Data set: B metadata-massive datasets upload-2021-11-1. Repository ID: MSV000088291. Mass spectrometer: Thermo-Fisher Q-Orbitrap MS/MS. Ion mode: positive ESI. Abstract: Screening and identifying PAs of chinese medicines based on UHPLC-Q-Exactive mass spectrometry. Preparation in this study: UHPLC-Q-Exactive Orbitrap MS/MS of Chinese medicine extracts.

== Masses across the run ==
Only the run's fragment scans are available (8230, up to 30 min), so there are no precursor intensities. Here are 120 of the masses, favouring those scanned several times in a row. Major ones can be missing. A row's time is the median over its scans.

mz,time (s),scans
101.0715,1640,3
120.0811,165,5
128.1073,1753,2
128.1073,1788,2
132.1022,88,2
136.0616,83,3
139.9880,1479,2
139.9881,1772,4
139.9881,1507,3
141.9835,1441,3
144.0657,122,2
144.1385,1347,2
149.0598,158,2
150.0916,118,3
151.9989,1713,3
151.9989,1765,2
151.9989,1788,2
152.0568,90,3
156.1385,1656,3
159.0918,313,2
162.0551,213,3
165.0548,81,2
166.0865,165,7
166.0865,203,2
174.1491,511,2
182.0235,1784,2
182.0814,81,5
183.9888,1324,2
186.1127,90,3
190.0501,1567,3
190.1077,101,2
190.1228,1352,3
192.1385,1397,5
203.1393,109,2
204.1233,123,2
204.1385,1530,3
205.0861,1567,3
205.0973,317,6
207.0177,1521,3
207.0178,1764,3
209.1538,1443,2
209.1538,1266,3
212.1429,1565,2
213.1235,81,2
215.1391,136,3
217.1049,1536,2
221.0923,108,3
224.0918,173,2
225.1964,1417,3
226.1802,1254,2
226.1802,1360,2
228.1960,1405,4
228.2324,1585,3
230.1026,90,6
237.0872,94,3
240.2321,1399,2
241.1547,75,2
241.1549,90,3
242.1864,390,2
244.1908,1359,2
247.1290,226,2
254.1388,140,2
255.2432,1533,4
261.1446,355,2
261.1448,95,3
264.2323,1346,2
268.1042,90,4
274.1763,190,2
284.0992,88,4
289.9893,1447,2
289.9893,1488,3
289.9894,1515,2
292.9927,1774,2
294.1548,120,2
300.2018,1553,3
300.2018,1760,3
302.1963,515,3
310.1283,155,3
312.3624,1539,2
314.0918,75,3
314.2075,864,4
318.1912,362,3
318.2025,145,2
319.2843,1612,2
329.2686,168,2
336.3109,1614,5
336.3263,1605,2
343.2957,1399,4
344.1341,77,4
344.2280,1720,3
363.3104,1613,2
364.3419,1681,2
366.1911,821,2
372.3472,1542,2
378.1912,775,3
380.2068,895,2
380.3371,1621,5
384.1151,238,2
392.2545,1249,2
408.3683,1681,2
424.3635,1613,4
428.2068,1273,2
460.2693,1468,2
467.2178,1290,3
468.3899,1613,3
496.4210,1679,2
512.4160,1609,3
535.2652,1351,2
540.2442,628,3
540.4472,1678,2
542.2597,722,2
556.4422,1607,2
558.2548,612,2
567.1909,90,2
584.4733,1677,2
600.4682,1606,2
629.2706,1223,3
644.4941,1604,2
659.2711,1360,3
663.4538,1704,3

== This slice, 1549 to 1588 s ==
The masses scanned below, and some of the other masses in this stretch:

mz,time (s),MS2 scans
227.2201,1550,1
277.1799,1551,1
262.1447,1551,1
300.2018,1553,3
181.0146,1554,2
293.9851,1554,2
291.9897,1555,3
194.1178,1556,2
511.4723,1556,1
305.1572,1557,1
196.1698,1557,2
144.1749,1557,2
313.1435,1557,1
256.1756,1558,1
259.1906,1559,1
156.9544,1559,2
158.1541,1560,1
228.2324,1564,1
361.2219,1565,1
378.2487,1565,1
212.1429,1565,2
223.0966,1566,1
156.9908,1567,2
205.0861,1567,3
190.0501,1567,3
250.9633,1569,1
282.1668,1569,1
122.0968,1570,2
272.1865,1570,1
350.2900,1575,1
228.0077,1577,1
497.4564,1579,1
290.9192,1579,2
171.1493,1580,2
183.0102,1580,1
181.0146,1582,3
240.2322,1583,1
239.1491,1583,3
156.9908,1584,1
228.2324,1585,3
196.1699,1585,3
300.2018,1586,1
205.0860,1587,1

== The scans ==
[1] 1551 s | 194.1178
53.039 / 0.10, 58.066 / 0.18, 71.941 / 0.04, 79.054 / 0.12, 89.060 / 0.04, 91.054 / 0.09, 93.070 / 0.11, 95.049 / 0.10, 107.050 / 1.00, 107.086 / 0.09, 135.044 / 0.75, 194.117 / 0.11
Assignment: Level 3: related to the [M+H]+ ion of 4-(Aminomethyl)benzoic acid, NCc1ccc(C(=O)O)cc1, with +C3H6 (+42.0470 Da). Formula C11H15NO2, [M+H]+. The link is tentative.
Fragment ions: 194.117 C11H16NO2+ precursor | 135.044 C8H7O2+ (C3H9N lost) | 107.086 C8H11+ (C3H5NO2 lost) | 107.050 C7H7O+ (C4H9NO lost) | 95.049 C6H7O+ (C5H9NO lost) | 93.070 C7H9+ | 91.054 C7H7+ | 79.054 C6H7+ | 53.039 C4H5+

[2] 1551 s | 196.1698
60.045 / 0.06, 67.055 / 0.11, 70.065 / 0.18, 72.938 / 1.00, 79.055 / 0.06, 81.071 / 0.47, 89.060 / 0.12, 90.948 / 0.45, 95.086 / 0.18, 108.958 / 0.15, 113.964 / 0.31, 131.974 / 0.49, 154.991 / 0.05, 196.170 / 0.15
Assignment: Best ion formula, uncertain: C12H22NO+. The call may need more than this one scan. Some main peaks are unassigned, so the spectrum may be mixed.

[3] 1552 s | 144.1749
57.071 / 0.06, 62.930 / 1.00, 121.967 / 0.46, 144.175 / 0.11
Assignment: Best ion formula, uncertain: C9H22N+. Some main peaks are unassigned, so the spectrum may be mixed.

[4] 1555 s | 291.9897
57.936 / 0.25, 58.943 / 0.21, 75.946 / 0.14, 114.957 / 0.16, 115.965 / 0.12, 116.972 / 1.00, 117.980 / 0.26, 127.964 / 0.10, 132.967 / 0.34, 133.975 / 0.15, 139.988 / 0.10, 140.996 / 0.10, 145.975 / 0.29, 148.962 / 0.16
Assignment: Likely inorganic or metal-containing ion. Confidence 0.80.

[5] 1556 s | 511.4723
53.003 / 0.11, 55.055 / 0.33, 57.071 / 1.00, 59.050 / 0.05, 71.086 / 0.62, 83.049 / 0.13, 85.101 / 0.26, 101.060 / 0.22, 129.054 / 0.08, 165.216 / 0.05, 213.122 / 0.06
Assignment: Best ion formula, uncertain: C32H63O4+. Confidence 0.75. Class: Fatty Acyls.
Fragment ions: 129.054 C6H9O3+ | 101.060 C5H9O2+ | 85.101 C6H13+ | 83.049 C5H7O+ | 71.086 C5H11+ | 59.050 C3H7O+ | 57.071 C4H9+ | 55.055 C4H7+ | 53.003 C3HO+

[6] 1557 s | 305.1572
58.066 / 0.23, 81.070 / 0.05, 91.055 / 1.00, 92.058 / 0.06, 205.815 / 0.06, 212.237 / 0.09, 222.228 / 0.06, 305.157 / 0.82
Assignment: Tentatively Hexaethylene glycol, OCCOCCOCCOCCOCCOCCO or a related isomer (C12H26O7, [M+Na]+). Another ion of the same compound would help confirm this. Confidence 0.56.
Fragment ions: 305.157 C12H26NaO7+ precursor | 91.055 C7H7+ | 81.070 C6H9+

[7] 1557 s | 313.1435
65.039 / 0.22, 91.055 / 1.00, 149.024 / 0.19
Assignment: Tentatively Benzyl butyl phthalate, CCCCOC(=O)c1ccccc1C(=O)OCc1ccccc1 or a related isomer (C19H20O4, [M+H]+). Confidence 0.59. Class: Benzene and substituted derivatives.
Fragment ions: 149.024 C8H5O3+ | 91.055 C7H7+ | 65.039 C5H5+
Chance of each structure for C19H20O4 [M+H]+: Benzyl butyl phthalate, CCCCOC(=O)c1ccccc1C(=O)OCc1ccccc1 (0.20) | none of these (0.80)

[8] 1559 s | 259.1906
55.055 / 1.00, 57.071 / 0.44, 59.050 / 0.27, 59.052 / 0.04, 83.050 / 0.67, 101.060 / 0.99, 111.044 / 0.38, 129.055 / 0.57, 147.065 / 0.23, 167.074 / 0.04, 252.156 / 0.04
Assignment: Ion C14H27O4+, likely [M+H]+ of C14H26O4; structure open. Confidence 0.99. Class: Fatty Acyls.
Fragment ions: 147.065 C6H11O4+ | 129.055 C6H9O3+ | 111.044 C6H7O2+ | 101.060 C5H9O2+ | 83.050 C5H7O+ | 59.050 C3H7O+ | 57.071 C4H9+ | 55.055 C4H7+
Chance of each structure for C14H26O4 [M+H]+: Diisobutyl adipate, CC(C)COC(=O)CCCCC(=O)OCC(C)C (0.47) | dibutyladipate, CCCCOC(=O)CCCCC(=O)OCCCC (0.10) | none of these (0.43)

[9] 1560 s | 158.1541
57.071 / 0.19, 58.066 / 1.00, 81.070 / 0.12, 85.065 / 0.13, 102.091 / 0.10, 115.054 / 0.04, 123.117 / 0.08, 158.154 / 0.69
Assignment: Likely 2,2,6,6-Tetramethyl-4-piperidinol, CC1(C)CC(O)CC(C)(C)N1 (C9H19NO, [M+H]+). Confidence 0.76.
Fragment ions: 158.154 C9H20NO+ precursor | 123.117 C9H15+ (H2O + NH3 lost) | 102.091 C5H12NO+ (C4H8 lost) | 85.065 C5H9O+ (C4H11N lost) | 81.070 C6H9+ | 58.066 C3H8N+ | 57.071 C4H9+
Chance of each structure for C9H19NO [M+H]+: 2,2,6,6-Tetramethyl-4-piperidinol, CC1(C)CC(O)CC(C)(C)N1 (0.76) | none of these (0.24)

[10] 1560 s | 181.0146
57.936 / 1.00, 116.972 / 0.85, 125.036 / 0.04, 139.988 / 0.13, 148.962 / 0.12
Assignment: Likely inorganic or metal-containing ion. Confidence 0.80.

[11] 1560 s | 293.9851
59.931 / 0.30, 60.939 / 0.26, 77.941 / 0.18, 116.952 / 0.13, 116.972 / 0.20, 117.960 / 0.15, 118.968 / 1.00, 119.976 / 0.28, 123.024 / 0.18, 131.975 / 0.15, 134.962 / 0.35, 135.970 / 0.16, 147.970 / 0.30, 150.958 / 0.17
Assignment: Likely inorganic or metal-containing ion. Confidence 0.80.

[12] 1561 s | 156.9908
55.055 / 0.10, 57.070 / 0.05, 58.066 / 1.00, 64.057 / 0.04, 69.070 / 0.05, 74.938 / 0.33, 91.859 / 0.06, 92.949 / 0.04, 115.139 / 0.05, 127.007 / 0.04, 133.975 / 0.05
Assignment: No annotation.

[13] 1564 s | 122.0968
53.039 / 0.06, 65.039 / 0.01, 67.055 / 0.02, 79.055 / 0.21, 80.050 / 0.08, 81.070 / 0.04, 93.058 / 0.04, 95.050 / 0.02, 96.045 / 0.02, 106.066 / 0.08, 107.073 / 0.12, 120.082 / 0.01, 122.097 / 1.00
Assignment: Ion C8H12N+, likely [M+H]+ of C8H11N; structure open. Confidence 0.95.
Fragment ions: 122.097 C8H12N+ precursor | 107.073 C7H9N+• | 106.066 C7H8N+ (CH4 lost) | 93.058 C6H7N+• | 81.070 C6H9+ (C2H3N lost) | 80.050 C5H6N+ (C3H6 lost) | 79.055 C6H7+ (C2H5N lost) | 67.055 C5H7+ (C3H5N lost) | 65.039 C5H5+ (C3H7N lost) | 53.039 C4H5+ (C4H7N lost)
Chance of each structure for C8H11N [M+H]+: 2,4,6-Trimethylpyridine, Cc1cc(C)nc(C)c1 (0.38) | 2,3,6-trimethylpyridine, Cc1ccc(C)c(C)n1 (0.06) | none of these (0.56)

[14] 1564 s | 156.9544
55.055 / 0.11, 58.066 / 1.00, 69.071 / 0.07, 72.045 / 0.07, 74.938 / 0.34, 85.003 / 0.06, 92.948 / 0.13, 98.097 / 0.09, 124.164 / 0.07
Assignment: Unassigned.

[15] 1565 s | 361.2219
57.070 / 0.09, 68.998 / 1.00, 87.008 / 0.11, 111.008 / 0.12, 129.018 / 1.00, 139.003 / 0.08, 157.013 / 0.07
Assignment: [M+H]+, C18H32O7, CCCCOC(=O)CC(O)(CC(=O)OCCCC)C(=O)OCCCC, Tributyl citrate [level 2] Stereochemistry is not determined.
Fragment ions: 157.013 C6H5O5+ | 129.018 C5H5O4+ | 111.008 C5H3O3+ | 87.008 C3H3O3+ | 68.998 C3HO2+ | 57.070 C4H9+ (*CCCC)

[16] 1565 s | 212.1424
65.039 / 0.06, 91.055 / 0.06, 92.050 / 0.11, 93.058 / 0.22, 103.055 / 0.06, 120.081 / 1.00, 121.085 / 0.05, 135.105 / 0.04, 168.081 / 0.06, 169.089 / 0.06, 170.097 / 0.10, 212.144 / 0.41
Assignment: Losses from the precursor: C3H6 to 170.097. Low-mass fragments fit 170.097 C12H12N+, 120.081 C8H10N+, 103.055 C8H7+, 92.050 C6H6N+, 91.055 C7H7+. Commonly read as 120.081 (phenylalanine immonium), though other structures fit.

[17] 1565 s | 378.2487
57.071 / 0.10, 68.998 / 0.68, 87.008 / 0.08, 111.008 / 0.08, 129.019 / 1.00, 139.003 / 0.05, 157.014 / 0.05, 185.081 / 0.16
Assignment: Comes out with scan 15, and the two masses fit one molecule, C18H32O7, as [M+H]+ there and [M+NH4]+ here. Level 2: Tributyl citrate | C18H32O7 | [M+NH4]+ | CCCCOC(=O)CC(O)(CC(=O)OCCCC)C(=O)OCCCC A positional isomer or stereoisomer could give the same spectrum.
Fragment ions: 185.081 C9H13O4+ | 157.014 C6H5O5+ | 129.019 C5H5O4+ | 111.008 C5H3O3+ | 87.008 C3H3O3+ | 68.998 C3HO2+ | 57.071 C4H9+ (*CCCC)

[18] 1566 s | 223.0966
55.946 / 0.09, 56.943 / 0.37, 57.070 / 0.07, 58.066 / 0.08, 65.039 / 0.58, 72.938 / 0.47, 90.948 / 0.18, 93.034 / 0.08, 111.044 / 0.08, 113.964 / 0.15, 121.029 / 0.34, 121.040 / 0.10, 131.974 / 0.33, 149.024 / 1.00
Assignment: Ion C12H15O4+, likely [M+H]+ of C12H14O4; structure open. Confidence 0.99.
Fragment ions: 149.024 C8H5O3+ (C4H10O lost) | 121.029 C7H5O2+ | 111.044 C6H7O2+ | 93.034 C6H5O+ | 65.039 C5H5+ | 57.070 C4H9+

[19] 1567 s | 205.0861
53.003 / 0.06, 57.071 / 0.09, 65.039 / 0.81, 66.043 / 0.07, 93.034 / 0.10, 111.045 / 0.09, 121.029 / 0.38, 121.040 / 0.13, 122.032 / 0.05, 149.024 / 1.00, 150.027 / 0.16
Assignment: Appears at about the same time as scan 18, and the two masses fit one molecule, C12H14O4, as [M+H]+ there and [M+H-H2O]+ here. Tentatively Monobutyl phthalate, CCCCOC(=O)c1ccccc1C(=O)O (C12H14O4, [M+H-H2O]+). Confidence 0.70. Class: Benzene and substituted derivatives.
Fragment ions: 149.024 C8H5O3+ (C4H8 lost) | 121.029 C7H5O2+ (C5H8O lost) | 111.045 C6H7O2+ (C6H6O lost) | 93.034 C6H5O+ | 65.039 C5H5+ | 57.071 C4H9+ | 53.003 C3HO+
Chance of each structure for C12H14O4 [M+H-H2O]+: Monobutyl phthalate, CCCCOC(=O)c1ccccc1C(=O)O (0.70) | none of these (0.30)

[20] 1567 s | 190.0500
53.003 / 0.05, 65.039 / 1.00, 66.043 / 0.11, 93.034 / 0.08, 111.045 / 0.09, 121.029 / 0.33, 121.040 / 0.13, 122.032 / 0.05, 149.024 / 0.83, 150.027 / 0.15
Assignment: Ion formula C10H8NO3+; adduct and structure open. Confidence 0.99.
Fragment ions: 149.024 C8H5O3+ (C2H3N lost) | 121.029 C7H5O2+ (C3H3NO lost) | 93.034 C6H5O+ (C4H3NO2 lost) | 65.039 C5H5+ | 53.003 C3HO+

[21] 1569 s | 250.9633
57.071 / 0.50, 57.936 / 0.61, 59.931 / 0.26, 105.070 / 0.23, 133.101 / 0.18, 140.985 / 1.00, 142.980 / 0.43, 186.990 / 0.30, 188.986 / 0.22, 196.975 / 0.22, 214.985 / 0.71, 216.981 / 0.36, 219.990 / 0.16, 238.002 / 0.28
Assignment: No confident match or formula.

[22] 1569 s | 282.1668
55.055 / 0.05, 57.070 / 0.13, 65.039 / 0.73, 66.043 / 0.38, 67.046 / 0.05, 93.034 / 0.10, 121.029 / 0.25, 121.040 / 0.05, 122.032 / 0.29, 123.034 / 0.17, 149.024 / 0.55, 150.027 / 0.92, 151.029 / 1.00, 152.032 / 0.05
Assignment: Low-mass fragments fit 57.070 C4H9+, 55.055 C4H7+.

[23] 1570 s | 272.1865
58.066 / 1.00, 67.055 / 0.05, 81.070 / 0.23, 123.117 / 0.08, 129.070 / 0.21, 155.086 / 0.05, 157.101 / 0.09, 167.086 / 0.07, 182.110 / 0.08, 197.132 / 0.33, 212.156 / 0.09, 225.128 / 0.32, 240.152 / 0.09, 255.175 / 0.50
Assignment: Ion C14H26NO4+, likely [M+H]+ of C14H25NO4; structure open. This scan alone may not settle the call. Confidence 0.78.
Fragment ions: 157.101 C12H13+ | 155.086 C12H11+ | 129.070 C10H9+ | 123.117 C9H15+ | 81.070 C6H9+ | 67.055 C5H7+ | 58.066 C3H8N+

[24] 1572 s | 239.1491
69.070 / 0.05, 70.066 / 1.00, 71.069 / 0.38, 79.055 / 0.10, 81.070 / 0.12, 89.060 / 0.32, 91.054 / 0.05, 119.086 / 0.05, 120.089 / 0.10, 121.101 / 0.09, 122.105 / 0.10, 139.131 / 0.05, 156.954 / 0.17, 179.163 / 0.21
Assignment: Low-mass fragments fit 89.060 C4H9O2+. Commonly read as 89.060 (polyethylene glycol unit), though other structures fit.

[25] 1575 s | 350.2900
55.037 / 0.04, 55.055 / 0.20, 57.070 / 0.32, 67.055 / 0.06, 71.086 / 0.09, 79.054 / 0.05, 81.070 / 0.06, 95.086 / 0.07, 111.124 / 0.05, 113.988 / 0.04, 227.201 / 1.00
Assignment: Ranked ion formulas (unconfirmed): C18H40NO5+ 0.57. The first would be C18H36O5 as [M+NH4]+. If C18H40NO5+: assigned ions: 95.086 C7H11+, 81.070 C6H9+, 79.054 C6H7+, 71.086 C5H11+, 67.055 C5H7+, 57.070 C4H9+, 55.055 C4H7+.

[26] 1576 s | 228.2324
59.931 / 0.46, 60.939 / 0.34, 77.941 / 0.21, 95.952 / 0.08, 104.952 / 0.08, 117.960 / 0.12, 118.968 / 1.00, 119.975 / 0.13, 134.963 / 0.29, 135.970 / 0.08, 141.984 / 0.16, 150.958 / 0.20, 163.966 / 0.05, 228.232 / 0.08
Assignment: Likely inorganic or metal-containing ion. Confidence 0.80.

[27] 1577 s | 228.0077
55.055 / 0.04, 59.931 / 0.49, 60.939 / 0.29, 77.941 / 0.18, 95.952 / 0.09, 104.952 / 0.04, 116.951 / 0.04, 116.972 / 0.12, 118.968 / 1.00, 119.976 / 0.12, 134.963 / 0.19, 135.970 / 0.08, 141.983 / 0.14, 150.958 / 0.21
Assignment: Likely inorganic or metal-containing ion. Confidence 0.80.

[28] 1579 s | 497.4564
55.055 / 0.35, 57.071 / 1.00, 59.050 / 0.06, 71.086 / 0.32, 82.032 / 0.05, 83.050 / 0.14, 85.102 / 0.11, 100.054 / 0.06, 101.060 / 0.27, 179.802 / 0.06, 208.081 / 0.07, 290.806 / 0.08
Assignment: Best ion formula, uncertain: C31H61O4+. Confidence 0.81. Class: Fatty Acyls.
Fragment ions: 101.060 C5H9O2+ | 85.102 C6H13+ | 83.050 C5H7O+ | 71.086 C5H11+ | 59.050 C3H7O+ | 57.071 C4H9+ | 55.055 C4H7+

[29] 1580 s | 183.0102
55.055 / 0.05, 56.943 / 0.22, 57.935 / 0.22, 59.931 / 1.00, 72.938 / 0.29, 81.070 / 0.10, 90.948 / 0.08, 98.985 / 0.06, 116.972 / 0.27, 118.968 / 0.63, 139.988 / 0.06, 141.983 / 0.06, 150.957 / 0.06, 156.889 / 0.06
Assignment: Likely inorganic or metal-containing ion. Confidence 0.80.

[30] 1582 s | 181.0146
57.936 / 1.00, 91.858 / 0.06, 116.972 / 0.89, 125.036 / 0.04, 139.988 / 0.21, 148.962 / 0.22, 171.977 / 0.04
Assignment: Likely inorganic or metal-containing ion. Confidence 0.80.

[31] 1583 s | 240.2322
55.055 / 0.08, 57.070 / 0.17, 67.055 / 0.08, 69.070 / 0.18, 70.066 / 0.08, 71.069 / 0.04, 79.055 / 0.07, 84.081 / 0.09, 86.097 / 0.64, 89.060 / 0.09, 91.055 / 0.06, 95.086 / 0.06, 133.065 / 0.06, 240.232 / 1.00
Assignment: Ion formula C15H30NO+; adduct and structure open. Confidence 1.00.
Fragment ions: 240.232 C15H30NO+ precursor | 95.086 C7H11+ | 91.055 C7H7+ | 86.097 C5H12N+ | 84.081 C5H10N+ | 79.055 C6H7+ | 70.066 C4H8N+ | 69.070 C5H9+ | 67.055 C5H7+ | 57.070 C4H9+ | 55.055 C4H7+

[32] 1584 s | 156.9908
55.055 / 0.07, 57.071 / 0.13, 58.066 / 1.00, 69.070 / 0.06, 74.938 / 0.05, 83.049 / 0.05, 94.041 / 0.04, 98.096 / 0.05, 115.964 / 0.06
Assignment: Not annotated.

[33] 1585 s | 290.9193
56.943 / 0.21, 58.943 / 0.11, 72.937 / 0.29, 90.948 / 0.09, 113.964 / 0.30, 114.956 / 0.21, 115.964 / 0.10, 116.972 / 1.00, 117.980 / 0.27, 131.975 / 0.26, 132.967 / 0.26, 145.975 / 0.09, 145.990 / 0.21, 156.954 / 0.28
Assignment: Likely inorganic or metal-containing ion. Confidence 0.80.

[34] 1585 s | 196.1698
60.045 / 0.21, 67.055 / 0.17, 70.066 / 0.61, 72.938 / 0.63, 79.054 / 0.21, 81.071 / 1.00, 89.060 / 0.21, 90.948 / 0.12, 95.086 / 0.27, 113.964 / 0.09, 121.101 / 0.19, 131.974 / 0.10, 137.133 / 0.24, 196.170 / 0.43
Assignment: Ion formula C12H22NO+; adduct and structure open. Confidence 1.00.
Fragment ions: 196.170 C12H22NO+ precursor | 137.133 C10H17+ (C2H5NO lost) | 121.101 C9H13+ (C3H9NO lost) | 95.086 C7H11+ | 81.071 C6H9+ | 79.054 C6H7+ | 70.066 C4H8N+ | 67.055 C5H7+ | 60.045 C2H6NO+
Chance of each structure for C12H21NO [M+H]+: N-[(2E)-3,7-dimethylocta-2,6-dienyl]acetamide, CC(=O)NCC=C(C)CCC=C(C)C (0.07) | N-(2,3,3-trimethyl-2-bicyclo[2.2.1]heptanyl)acetamide, CC(=O)NC1(C)C2CCC(C2)C1(C)C (0.05) | none of these (0.88)

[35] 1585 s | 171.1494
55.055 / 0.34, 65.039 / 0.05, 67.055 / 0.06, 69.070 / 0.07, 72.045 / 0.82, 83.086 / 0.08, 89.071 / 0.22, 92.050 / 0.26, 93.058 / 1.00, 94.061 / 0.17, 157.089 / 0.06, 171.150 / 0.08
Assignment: Ion C9H19N2O+, likely [M+H]+ of C9H18N2O; structure open. Confidence 0.88.
Fragment ions: 171.150 C9H19N2O+ precursor | 93.058 C6H7N+• | 92.050 C6H6N+ | 89.071 C3H9N2O+ (C6H10 lost) | 83.086 C6H11+ (C3H8N2O lost) | 72.045 C3H6NO+ (C6H13N lost) | 69.070 C5H9+ | 67.055 C5H7+ | 65.039 C5H5+ | 55.055 C4H7+
Chance of each structure for C9H18N2O [M+H]+: 3-Cyclohexyl-1,1-dimethylurea, CN(C)C(=O)NC1CCCCC1 (0.35) | none of these (0.65)

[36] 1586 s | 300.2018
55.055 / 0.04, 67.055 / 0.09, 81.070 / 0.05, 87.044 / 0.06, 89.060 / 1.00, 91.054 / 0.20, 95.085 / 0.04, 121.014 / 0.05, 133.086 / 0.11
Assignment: [M+NH4]+ of C12H26O7; probably Hexaethylene glycol, OCCOCCOCCOCCOCCOCCO or a near isomer. Confidence 0.87. Class: Organooxygen compounds.
Fragment ions: 133.086 C6H13O3+ | 121.014 C3H5O5+ | 95.085 C7H11+ | 91.054 C7H7+ | 89.060 C4H9O2+ | 87.044 C4H7O2+ | 81.070 C6H9+ | 67.055 C5H7+ | 55.055 C4H7+
Chance of each structure for C12H26O7 [M+NH4]+: Hexaethylene glycol, OCCOCCOCCOCCOCCOCCO (0.43) | none of these (0.57)

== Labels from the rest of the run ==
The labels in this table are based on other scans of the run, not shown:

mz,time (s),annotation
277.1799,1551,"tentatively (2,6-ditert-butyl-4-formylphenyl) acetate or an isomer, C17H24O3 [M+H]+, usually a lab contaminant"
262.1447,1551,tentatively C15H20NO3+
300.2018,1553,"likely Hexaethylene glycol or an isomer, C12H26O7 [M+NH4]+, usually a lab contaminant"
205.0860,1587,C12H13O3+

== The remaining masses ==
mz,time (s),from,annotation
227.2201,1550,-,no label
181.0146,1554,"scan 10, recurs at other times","probably an inorganic or metal-containing ion (perhaps background, or a peak's tail)"
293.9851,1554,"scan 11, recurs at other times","probably an inorganic or metal-containing ion (perhaps background, or a peak's tail)"
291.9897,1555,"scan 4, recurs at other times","probably an inorganic or metal-containing ion (perhaps background, or a peak's tail)"
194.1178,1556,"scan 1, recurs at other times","probably C11H15NO2 [M+H]+ (perhaps background, or a peak's tail)"
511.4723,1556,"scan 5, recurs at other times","tentatively C32H63O4+ (perhaps background, or a peak's tail)"
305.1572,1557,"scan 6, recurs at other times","tentatively Hexaethylene glycol or an isomer, C12H26O7 [M+Na]+, usually a lab contaminant (perhaps background, or a peak's tail)"
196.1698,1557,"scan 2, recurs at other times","tentatively C12H22NO+ (the spectrum may be mixed) (perhaps background, or a peak's tail)"
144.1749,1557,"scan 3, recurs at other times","tentatively C9H22N+ (the spectrum may be mixed) (perhaps background, or a peak's tail)"
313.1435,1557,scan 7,"tentatively Benzyl butyl phthalate or an isomer, C19H20O4 [M+H]+, usually a lab contaminant"
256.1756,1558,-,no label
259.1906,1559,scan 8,probably C14H26O4 [M+H]+
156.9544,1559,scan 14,no label
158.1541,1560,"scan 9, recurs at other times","likely 2,2,6,6-Tetramethyl-4-piperidinol, C9H19NO [M+H]+, usually a lab contaminant (perhaps background, or a peak's tail)"
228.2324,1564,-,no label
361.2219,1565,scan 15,"putatively Tributyl citrate, C18H32O7 [M+H]+, usually a lab contaminant"
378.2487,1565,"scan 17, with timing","probably [M+NH4]+ of the molecule that gives 361.2219 (putatively Tributyl citrate), usually a lab contaminant"
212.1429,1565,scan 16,no label
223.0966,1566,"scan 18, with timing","probably [M+H]+ of the molecule that gives 205.0861 (tentatively Monobutyl phthalate), usually a lab contaminant"
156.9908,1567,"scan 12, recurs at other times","no label (perhaps background, or a peak's tail)"
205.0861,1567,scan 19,"tentatively Monobutyl phthalate, C12H14O4 [M+H-H2O]+, usually a lab contaminant"
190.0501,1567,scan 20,C10H8NO3+
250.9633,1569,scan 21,no label
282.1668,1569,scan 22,no label
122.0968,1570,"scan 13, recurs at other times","probably C8H11N [M+H]+ (perhaps background, or a peak's tail)"
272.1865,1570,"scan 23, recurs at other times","probably C14H25NO4 [M+H]+ (perhaps background, or a peak's tail)"
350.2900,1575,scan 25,no label
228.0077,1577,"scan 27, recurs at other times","probably an inorganic or metal-containing ion (perhaps background, or a peak's tail)"
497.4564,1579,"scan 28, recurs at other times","tentatively C31H61O4+ (perhaps background, or a peak's tail)"
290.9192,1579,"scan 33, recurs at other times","probably an inorganic or metal-containing ion (perhaps background, or a peak's tail)"
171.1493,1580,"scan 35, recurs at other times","probably C9H18N2O [M+H]+ (perhaps background, or a peak's tail)"
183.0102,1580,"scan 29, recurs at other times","probably an inorganic or metal-containing ion (perhaps background, or a peak's tail)"
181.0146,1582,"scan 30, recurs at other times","probably an inorganic or metal-containing ion (perhaps background, or a peak's tail)"
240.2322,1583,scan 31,C15H30NO+
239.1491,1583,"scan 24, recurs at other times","no label (perhaps background, or a peak's tail)"
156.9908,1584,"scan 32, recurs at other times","no label (perhaps background, or a peak's tail)"
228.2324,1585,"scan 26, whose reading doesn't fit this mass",no label
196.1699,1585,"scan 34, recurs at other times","C12H22NO+ (perhaps background, or a peak's tail)"
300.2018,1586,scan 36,"likely Hexaethylene glycol or an isomer, C12H26O7 [M+NH4]+, usually a lab contaminant"

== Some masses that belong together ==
- At 1565 s, 2 masses probably come from one molecule, putatively Tributyl citrate (C18H32O7), usually a lab contaminant: 361.2219 [M+H]+ and 378.2487 [M+NH4]+.
- At 1567 s, 2 masses probably come from one molecule, tentatively Monobutyl phthalate (C12H14O4), usually a lab contaminant: 205.0861 [M+H-H2O]+ and 223.0966 [M+H]+.